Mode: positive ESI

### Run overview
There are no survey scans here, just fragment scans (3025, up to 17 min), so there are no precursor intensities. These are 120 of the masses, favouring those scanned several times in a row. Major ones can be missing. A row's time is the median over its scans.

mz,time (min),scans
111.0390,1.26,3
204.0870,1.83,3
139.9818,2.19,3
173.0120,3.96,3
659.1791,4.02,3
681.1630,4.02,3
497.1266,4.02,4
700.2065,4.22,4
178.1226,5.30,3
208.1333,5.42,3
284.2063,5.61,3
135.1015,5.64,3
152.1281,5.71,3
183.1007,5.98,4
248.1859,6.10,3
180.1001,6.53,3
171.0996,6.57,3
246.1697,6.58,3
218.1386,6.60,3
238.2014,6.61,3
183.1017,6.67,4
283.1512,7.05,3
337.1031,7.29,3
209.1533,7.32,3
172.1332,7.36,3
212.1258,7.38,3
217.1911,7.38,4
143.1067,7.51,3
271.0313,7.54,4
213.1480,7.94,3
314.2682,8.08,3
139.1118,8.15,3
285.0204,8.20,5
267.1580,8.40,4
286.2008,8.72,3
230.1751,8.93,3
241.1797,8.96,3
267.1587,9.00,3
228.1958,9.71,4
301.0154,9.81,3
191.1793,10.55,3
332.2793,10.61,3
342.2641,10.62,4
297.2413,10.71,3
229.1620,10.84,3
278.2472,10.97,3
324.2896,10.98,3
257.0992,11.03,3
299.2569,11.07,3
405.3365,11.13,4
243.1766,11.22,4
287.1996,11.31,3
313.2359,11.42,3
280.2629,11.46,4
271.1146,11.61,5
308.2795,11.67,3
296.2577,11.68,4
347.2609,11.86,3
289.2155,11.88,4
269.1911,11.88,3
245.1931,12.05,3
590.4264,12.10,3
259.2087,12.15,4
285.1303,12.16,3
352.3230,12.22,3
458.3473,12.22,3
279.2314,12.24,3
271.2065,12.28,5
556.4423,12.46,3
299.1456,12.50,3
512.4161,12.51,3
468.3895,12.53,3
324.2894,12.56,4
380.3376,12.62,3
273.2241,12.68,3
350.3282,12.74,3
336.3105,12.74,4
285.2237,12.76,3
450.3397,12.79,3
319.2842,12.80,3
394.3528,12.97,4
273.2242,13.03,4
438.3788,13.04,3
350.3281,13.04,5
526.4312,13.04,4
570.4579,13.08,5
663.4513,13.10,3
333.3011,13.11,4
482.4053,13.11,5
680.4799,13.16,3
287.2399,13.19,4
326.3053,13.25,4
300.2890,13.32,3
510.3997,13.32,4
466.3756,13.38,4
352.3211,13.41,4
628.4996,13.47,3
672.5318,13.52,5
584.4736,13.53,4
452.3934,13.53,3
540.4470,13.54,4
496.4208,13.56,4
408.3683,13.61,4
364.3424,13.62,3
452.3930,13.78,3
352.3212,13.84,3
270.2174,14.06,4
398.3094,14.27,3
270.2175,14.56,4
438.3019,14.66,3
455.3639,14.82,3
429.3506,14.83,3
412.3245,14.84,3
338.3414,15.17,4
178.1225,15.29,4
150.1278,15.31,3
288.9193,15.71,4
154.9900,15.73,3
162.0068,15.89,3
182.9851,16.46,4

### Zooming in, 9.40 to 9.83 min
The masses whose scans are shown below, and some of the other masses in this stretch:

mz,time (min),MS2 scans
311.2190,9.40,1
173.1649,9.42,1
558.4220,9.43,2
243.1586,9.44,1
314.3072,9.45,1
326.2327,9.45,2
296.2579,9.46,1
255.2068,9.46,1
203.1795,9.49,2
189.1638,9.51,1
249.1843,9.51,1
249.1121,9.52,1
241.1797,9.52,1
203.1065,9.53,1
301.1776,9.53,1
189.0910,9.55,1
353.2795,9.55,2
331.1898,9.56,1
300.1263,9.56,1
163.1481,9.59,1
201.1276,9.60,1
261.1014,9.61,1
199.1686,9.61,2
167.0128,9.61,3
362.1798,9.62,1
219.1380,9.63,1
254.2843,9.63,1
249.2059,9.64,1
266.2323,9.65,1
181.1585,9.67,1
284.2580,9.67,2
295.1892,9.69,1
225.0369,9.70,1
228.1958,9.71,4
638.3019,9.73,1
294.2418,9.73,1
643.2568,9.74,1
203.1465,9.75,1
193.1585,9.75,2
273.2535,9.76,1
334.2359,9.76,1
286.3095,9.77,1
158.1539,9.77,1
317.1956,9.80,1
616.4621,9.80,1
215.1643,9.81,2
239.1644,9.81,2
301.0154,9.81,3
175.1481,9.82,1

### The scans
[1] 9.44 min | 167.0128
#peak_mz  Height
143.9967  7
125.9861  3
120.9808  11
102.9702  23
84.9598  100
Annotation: Reads as inorganic or metal-containing ion.

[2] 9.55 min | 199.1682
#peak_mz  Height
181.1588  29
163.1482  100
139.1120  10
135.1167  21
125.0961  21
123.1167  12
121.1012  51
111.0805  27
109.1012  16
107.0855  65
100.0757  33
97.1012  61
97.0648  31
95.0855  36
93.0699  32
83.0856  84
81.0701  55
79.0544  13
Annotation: [M+H]+ of C12H22O2; best candidate, uncertain: 5-Dodecanolide, CCCCCCCC1CCCC(=O)O1.
Ranked candidates for C12H22O2 [M+H]+: 5-Dodecanolide, CCCCCCCC1CCCC(=O)O1: 0.69; gamma-Dodecalactone, CCCCCCCCC1CCC(=O)O1: 0.05; 7-Hexyloxepan-2-one, CCCCCCC1CCCCC(=O)O1: 0.05; none of these: 0.21
Fragment ions: 79.0544 C6H7+; 81.0701 C6H9+; 83.0856 C6H11+; 93.0699 C7H9+; 95.0855 C7H11+; 97.0648 C6H9O+; 97.1012 C7H13+; 107.0855 C8H11+; 109.1012 C8H13+; 111.0805 C7H11O+; 121.1012 C9H13+; 123.1167 C9H15+; 125.0961 C8H13O+; 135.1167 C10H15+; 139.1120 C9H15O+; 163.1482 C12H19+; 181.1588 C12H21O+

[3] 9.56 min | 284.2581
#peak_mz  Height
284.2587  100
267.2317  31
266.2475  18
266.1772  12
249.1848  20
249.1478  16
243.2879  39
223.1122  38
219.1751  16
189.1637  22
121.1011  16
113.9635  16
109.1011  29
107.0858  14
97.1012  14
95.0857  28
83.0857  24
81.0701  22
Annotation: The ion is C17H34NO2+.
Fragment ions: 81.0701 C6H9+; 83.0857 C6H11+; 95.0857 C7H11+; 97.1012 C7H13+; 107.0858 C8H11+; 109.1011 C8H13+; 121.1011 C9H13+; 189.1637 C14H21+; 266.2475 C17H32NO+; 267.2317 C17H31O2+; 284.2587 C17H34NO2+ precursor

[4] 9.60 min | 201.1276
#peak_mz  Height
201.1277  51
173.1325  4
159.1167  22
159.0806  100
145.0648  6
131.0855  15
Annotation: The ion is C14H17O+.
Fragment ions: 131.0855 C10H11+; 145.0648 C10H9O+; 159.0806 C11H11O+; 159.1167 C12H15+; 201.1277 C14H17O+ precursor

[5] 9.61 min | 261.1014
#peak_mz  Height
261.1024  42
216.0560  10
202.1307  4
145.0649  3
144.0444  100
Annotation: Likely formula C17H12N2O ([M+H]+, ion C17H13N2O+).
Ranked candidates for C17H12N2O [M+H]+: bis(1H-indol-3-yl)methanone, O=C(c1c[nH]c2ccccc12)c1c[nH]c2ccccc12: 0.06; bis(1H-indol-2-yl)methanone, O=C(c1cc2ccccc2[nH]1)c1cc2ccccc2[nH]1: 0.04; none of these: 0.90
Fragment ions: 144.0444 C9H6NO+; 261.1024 C17H13N2O+ precursor

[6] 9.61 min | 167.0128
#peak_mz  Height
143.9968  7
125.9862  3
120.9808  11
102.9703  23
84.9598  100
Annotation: Reads as inorganic or metal-containing ion.

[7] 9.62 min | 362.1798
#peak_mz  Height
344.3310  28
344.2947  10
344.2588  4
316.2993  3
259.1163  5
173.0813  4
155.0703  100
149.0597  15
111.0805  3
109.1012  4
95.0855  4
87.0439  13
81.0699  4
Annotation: [M+NH4]+ of C16H24O8; best candidate, uncertain: CC1CC(=O)OC(C)CC(=O)OC(C)CC(=O)OC(C)CC(=O)O1. This ion alone may not settle the call.
Fragment ions: 81.0699 C6H9+; 87.0439 C4H7O2+; 95.0855 C7H11+; 109.1012 C8H13+; 149.0597 C9H9O2+; 155.0703 C8H11O3+; 173.0813 C8H13O4+; 259.1163 C12H19O6+

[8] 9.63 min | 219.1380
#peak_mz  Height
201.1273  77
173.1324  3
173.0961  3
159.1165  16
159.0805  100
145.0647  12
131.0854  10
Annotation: The ion is C14H19O2+.
Fragment ions: 131.0854 C10H11+; 145.0647 C10H9O+; 159.0805 C11H11O+; 159.1165 C12H15+; 201.1273 C14H17O+

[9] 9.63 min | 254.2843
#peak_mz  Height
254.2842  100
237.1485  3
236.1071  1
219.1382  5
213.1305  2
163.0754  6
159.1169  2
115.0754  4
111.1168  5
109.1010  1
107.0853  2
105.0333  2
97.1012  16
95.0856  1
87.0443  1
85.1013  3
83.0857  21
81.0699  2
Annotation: The ion is C17H36N+.
Fragment ions: 81.0699 C6H9+; 83.0857 C6H11+; 85.1013 C6H13+; 95.0856 C7H11+; 97.1012 C7H13+; 109.1010 C8H13+; 111.1168 C8H15+; 254.2842 C17H36N+ precursor

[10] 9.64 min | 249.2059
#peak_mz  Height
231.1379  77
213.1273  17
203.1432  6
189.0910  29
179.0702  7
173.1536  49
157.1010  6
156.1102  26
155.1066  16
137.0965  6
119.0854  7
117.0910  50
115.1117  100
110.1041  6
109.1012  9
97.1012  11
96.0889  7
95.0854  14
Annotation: Likely formula C13H28O4 ([M+H]+, ion C13H29O4+).
Fragment ions: 95.0854 C7H11+; 97.1012 C7H13+; 109.1012 C8H13+; 115.1117 C7H15O+; 117.0910 C6H13O2+; 119.0854 C9H11+; 173.1536 C10H21O2+

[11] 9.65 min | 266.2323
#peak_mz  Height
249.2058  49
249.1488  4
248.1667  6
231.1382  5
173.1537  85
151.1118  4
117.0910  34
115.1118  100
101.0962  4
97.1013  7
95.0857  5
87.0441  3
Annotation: Comes out with scan 10, and the two masses fit one molecule, C13H28O4, as [M+H]+ there and [M+NH4]+ here. [M+NH4]+ of C13H28O4; best candidate, uncertain: Tri(propylene glycol) butyl ether, CCCCOCC(C)OCC(C)OCC(C)O.
Ranked candidates for C13H28O4 [M+NH4]+: Tri(propylene glycol) butyl ether, CCCCOCC(C)OCC(C)OCC(C)O: 0.70; 3-[3-(3-butoxypropoxy)propoxy]propan-1-ol, CCCCOCCCOCCCOCCCO: 0.08; none of these: 0.22
Fragment ions: 95.0857 C7H11+; 97.1013 C7H13+; 101.0962 C6H13O+; 115.1118 C7H15O+; 117.0910 C6H13O2+; 173.1537 C10H21O2+; 249.2058 C13H29O4+

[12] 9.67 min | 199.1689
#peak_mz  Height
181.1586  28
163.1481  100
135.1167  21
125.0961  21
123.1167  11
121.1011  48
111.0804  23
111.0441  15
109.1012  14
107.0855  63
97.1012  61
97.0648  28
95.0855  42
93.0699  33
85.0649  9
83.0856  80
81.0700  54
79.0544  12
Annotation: [M+H]+ of C12H22O2; best candidate, uncertain: 5-Dodecanolide, CCCCCCCC1CCCC(=O)O1. Likely class: Lactones.
Ranked candidates for C12H22O2 [M+H]+: 5-Dodecanolide, CCCCCCCC1CCCC(=O)O1: 0.69; gamma-Dodecalactone, CCCCCCCCC1CCC(=O)O1: 0.05; 7-Hexyloxepan-2-one, CCCCCCC1CCCCC(=O)O1: 0.05; none of these: 0.21
Fragment ions: 79.0544 C6H7+; 81.0700 C6H9+; 83.0856 C6H11+; 85.0649 C5H9O+; 93.0699 C7H9+; 95.0855 C7H11+; 97.0648 C6H9O+; 97.1012 C7H13+; 107.0855 C8H11+; 109.1012 C8H13+; 111.0804 C7H11O+; 121.1011 C9H13+; 123.1167 C9H15+; 125.0961 C8H13O+; 135.1167 C10H15+; 163.1481 C12H19+; 181.1586 C12H21O+

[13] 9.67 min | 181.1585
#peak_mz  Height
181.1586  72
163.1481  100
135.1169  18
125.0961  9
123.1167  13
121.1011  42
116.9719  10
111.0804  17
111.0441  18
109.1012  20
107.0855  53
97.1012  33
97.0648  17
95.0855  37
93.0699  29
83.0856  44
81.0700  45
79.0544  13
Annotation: Appears at about the same time as scan 2, and the two masses fit one molecule, C12H22O2, as [M+H]+ there and [M+H-H2O]+ here. The ion is then C12H21O+.
Fragment ions: 79.0544 C6H7+; 81.0700 C6H9+; 83.0856 C6H11+; 93.0699 C7H9+; 95.0855 C7H11+; 97.0648 C6H9O+; 97.1012 C7H13+; 107.0855 C8H11+; 109.1012 C8H13+; 111.0804 C7H11O+; 121.1011 C9H13+; 123.1167 C9H15+; 125.0961 C8H13O+; 135.1169 C10H15+; 163.1481 C12H19+; 181.1586 C12H21O+ precursor

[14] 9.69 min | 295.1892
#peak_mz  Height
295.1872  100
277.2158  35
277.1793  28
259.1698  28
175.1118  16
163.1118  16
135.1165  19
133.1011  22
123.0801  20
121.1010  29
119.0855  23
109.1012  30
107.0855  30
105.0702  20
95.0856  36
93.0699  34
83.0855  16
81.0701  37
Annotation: Precursor loses H2O to 277.1793. Fragments with one fitting formula: 135.1165 C10H15+, 133.1011 C10H13+, 121.1010 C9H13+, 119.0855 C9H11+, 109.1012 C8H13+, 107.0855 C8H11+, 105.0702 C8H9+, 95.0856 C7H11+, 93.0699 C7H9+, 83.0855 C6H11+, 81.0701 C6H9+.

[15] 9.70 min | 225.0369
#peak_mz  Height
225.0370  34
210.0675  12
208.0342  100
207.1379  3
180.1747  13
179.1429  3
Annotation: Ranked ion formulas (unconfirmed): C14H9OS+, score 0.24.

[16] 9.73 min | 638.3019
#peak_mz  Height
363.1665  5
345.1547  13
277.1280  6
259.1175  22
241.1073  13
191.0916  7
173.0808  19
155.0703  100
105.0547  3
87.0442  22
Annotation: [M+NH4]+ of C28H44O15, probably CC(O)CC(=O)OC(C)CC(=O)OC(C)CC(=O)OC(C)CC(=O)OC(C)CC(=O)OC(C)CC(=O)OC(C)CC(=O)O.
Ranked candidates for C28H44O15 [M+NH4]+: CC(O)CC(=O)OC(C)CC(=O)OC(C)CC(=O)OC(C)CC(=O)OC(C)CC(=O)OC(C)CC(=O)OC(C)CC(=O)O: 0.75; none of these: 0.25
Fragment ions: 87.0442 C4H7O2+; 155.0703 C8H11O3+; 173.0808 C8H13O4+; 191.0916 C8H15O5+; 241.1073 C12H17O5+; 259.1175 C12H19O6+; 277.1280 C12H21O7+; 345.1547 C16H25O8+; 363.1665 C16H27O9+

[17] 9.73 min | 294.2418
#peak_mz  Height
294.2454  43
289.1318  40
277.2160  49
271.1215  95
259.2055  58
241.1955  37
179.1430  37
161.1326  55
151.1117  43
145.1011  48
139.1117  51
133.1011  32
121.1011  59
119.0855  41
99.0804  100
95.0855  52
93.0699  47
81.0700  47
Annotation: The ion is C18H32NO2+.
Fragment ions: 81.0700 C6H9+; 93.0699 C7H9+; 95.0855 C7H11+; 99.0804 C6H11O+; 119.0855 C9H11+; 121.1011 C9H13+; 133.1011 C10H13+; 139.1117 C9H15O+; 145.1011 C11H13+; 151.1117 C10H15O+; 161.1326 C12H17+; 179.1430 C12H19O+; 241.1955 C18H25+; 259.2055 C18H27O+; 277.2160 C18H29O2+; 294.2454 C18H32NO2+ precursor

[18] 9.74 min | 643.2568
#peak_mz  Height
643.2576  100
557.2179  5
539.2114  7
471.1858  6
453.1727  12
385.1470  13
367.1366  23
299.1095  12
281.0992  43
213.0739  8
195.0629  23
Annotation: Elutes with scan 16, and the two masses fit one molecule, C28H44O15, as [M+NH4]+ there and [M+Na]+ here. [M+Na]+ of C28H44O15, probably CC(O)CC(=O)OC(C)CC(=O)OC(C)CC(=O)OC(C)CC(=O)OC(C)CC(=O)OC(C)CC(=O)OC(C)CC(=O)O.
Ranked candidates for C28H44O15 [M+Na]+: CC(O)CC(=O)OC(C)CC(=O)OC(C)CC(=O)OC(C)CC(=O)OC(C)CC(=O)OC(C)CC(=O)OC(C)CC(=O)O: 0.80; none of these: 0.20
Fragment ions: 195.0629 C8H12NaO4+; 213.0739 C8H14NaO5+; 281.0992 C12H18NaO6+; 299.1095 C12H20NaO7+; 557.2179 C24H38NaO13+; 643.2576 C28H44NaO15+ precursor

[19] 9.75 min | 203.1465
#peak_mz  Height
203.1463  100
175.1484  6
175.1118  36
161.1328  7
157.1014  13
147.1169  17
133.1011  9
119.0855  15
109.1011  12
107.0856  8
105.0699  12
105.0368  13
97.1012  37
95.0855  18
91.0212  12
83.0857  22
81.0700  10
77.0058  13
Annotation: The ion is C11H23OS+.
Fragment ions: 77.0058 C2H5OS+; 81.0700 C6H9+; 83.0857 C6H11+; 91.0212 C3H7OS+; 95.0855 C7H11+; 97.1012 C7H13+; 105.0368 C4H9OS+; 107.0856 C8H11+; 109.1011 C8H13+; 203.1463 C11H23OS+ precursor

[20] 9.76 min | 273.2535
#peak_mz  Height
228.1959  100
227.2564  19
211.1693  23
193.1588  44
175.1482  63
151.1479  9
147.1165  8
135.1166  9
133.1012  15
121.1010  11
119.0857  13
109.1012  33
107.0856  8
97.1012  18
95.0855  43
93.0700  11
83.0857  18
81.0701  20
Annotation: Precursor loses C2H7N to 228.1959. Fragments with one fitting formula: 151.1479 C11H19+, 109.1012 C8H13+, 97.1012 C7H13+, 95.0855 C7H11+, 83.0857 C6H11+, 81.0701 C6H9+. Ranked ion formulas (unconfirmed): C15H33N2O2+, score 0.10.

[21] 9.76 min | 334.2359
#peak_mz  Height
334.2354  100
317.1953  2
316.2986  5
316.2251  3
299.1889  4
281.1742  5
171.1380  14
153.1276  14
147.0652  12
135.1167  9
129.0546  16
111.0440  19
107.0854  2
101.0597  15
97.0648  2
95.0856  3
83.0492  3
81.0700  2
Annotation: Precursor loses H2O to 316.2251. Ranked ion formulas (unconfirmed): C20H32NO3+, score 0.67. Assuming C20H32NO3+: fragment formulas: 171.1380 C10H19O2+, 153.1276 C10H17O+, 135.1167 C10H15+, 129.0546 C6H9O3+, 111.0440 C6H7O2+, 107.0854 C8H11+, 101.0597 C5H9O2+, 97.0648 C6H9O+, 95.0856 C7H11+, 83.0492 C5H7O+, 81.0700 C6H9+.

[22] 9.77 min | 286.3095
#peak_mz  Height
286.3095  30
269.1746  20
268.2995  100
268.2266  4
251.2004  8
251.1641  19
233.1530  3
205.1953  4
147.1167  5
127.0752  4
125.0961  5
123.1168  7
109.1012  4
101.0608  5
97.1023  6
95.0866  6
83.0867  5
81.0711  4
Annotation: Probably SPB 18:0;O, C18H39NO, as [M+H]+.
Fragment ions: 123.1168 C9H15+; 268.2995 C18H38N+; 286.3095 C18H40NO+ precursor

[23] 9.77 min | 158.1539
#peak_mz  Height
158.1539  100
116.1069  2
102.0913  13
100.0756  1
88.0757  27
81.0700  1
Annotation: Likely formula C9H19NO ([M+H]+, ion C9H20NO+).
Fragment ions: 88.0757 C4H10NO+; 100.0756 C5H10NO+; 102.0913 C5H12NO+; 116.1069 C6H14NO+; 158.1539 C9H20NO+ precursor

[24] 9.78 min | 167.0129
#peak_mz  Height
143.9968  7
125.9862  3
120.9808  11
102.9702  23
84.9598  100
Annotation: Reads as inorganic or metal-containing ion.

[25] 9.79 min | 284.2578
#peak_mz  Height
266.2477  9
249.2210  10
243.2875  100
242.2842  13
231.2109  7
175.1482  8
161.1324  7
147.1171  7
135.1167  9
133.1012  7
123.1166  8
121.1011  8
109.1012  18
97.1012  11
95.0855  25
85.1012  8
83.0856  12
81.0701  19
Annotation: Ion formula probably C17H34NO2+. Some main peaks are unassigned, so the spectrum may be mixed.

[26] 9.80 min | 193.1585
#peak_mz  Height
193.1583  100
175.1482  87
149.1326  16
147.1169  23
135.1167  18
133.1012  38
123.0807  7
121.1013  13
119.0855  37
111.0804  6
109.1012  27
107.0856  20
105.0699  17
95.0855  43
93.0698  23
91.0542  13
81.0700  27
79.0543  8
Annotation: The ion is C13H21O+. May be an in-source fragment.
Fragment ions: 79.0543 C6H7+; 81.0700 C6H9+; 91.0542 C7H7+; 93.0698 C7H9+; 95.0855 C7H11+; 105.0699 C8H9+; 107.0856 C8H11+; 109.1012 C8H13+; 111.0804 C7H11O+; 119.0855 C9H11+; 121.1013 C9H13+; 123.0807 C8H11O+; 133.1012 C10H13+; 135.1167 C10H15+; 147.1169 C11H15+; 149.1326 C11H17+; 175.1482 C13H19+; 193.1583 C13H21O+ precursor

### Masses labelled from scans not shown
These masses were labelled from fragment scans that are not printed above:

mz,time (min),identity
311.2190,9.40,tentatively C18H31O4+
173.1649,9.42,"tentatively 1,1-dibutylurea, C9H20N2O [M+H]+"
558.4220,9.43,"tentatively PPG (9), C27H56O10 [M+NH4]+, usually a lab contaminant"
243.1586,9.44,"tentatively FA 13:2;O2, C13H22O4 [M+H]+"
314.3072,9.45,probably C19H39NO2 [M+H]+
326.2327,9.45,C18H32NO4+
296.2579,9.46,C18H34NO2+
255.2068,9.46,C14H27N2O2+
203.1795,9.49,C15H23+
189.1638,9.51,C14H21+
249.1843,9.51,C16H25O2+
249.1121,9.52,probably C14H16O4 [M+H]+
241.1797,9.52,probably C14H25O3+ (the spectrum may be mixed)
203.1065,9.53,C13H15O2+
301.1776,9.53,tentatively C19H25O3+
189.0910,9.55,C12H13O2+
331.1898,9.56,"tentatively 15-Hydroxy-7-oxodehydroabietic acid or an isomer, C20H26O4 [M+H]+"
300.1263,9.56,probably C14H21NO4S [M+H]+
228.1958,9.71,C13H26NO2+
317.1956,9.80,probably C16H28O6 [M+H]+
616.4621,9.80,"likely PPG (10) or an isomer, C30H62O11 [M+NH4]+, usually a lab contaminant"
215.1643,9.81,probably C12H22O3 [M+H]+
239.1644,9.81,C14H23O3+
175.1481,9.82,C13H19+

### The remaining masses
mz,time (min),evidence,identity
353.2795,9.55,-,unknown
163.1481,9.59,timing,probably [M+H-2H2O]+ of the molecule that gives 199.1686 (tentatively 5-Dodecanolide)
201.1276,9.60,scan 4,C14H17O+
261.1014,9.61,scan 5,probably C17H12N2O [M+H]+
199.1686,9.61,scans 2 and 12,"tentatively 5-Dodecanolide, C12H22O2 [M+H]+"
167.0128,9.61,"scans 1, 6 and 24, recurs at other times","probably an inorganic or metal-containing ion (perhaps background, or a peak's tail)"
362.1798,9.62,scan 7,"tentatively CC1CC(=O)OC(C)CC(=O)OC(C)CC(=O)OC(C)CC(=O)O1, C16H24O8 [M+NH4]+"
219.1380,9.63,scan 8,C14H19O2+
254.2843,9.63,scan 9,C17H36N+
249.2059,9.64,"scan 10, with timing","probably [M+H]+ of the molecule that gives 266.2323 (tentatively Tri(propylene glycol) butyl ether), usually a lab contaminant"
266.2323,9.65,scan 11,"tentatively Tri(propylene glycol) butyl ether, C13H28O4 [M+NH4]+, usually a lab contaminant"
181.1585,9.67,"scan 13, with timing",probably [M+H-H2O]+ of the molecule that gives 199.1686 (tentatively 5-Dodecanolide)
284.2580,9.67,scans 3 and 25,C17H34NO2+
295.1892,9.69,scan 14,unknown
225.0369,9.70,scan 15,unknown
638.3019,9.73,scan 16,"likely CC(O)CC(=O)OC(C)CC(=O)OC(C)CC(=O)OC(C)CC(=O)OC(C)CC(=O)OC(C)CC(=O)OC(C)CC(=O)O, C28H44O15 [M+NH4]+, usually a lab contaminant"
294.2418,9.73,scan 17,C18H32NO2+
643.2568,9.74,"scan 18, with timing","probably [M+Na]+ of the molecule that gives 638.3019 (C28H44O15), usually a lab contaminant"
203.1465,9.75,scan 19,C11H23OS+
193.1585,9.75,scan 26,C13H21O+
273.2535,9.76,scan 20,unknown
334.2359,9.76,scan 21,unknown
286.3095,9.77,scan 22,"likely SPB 18:0;O, C18H39NO [M+H]+"
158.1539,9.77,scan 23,probably C9H19NO [M+H]+
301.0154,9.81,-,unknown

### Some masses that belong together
- At 9.61 min, 3 masses probably come from one molecule, tentatively 5-Dodecanolide (C12H22O2): 199.1686 [M+H]+, 181.1585 [M+H-H2O]+ and 163.1481 [M+H-2H2O]+.
- At 9.65 min, 2 masses probably come from one molecule, tentatively Tri(propylene glycol) butyl ether (C13H28O4), usually a lab contaminant: 266.2323 [M+NH4]+ and 249.2059 [M+H]+.
- At 9.73 min, 2 masses probably come from one molecule, likely CC(O)CC(=O)OC(C)CC(=O)OC(C)CC(=O)OC(C)CC(=O)OC(C)CC(=O)OC(C)CC(=O)OC(C)CC(=O)O (C28H44O15), usually a lab contaminant: 638.3019 [M+NH4]+ and 643.2568 [M+Na]+.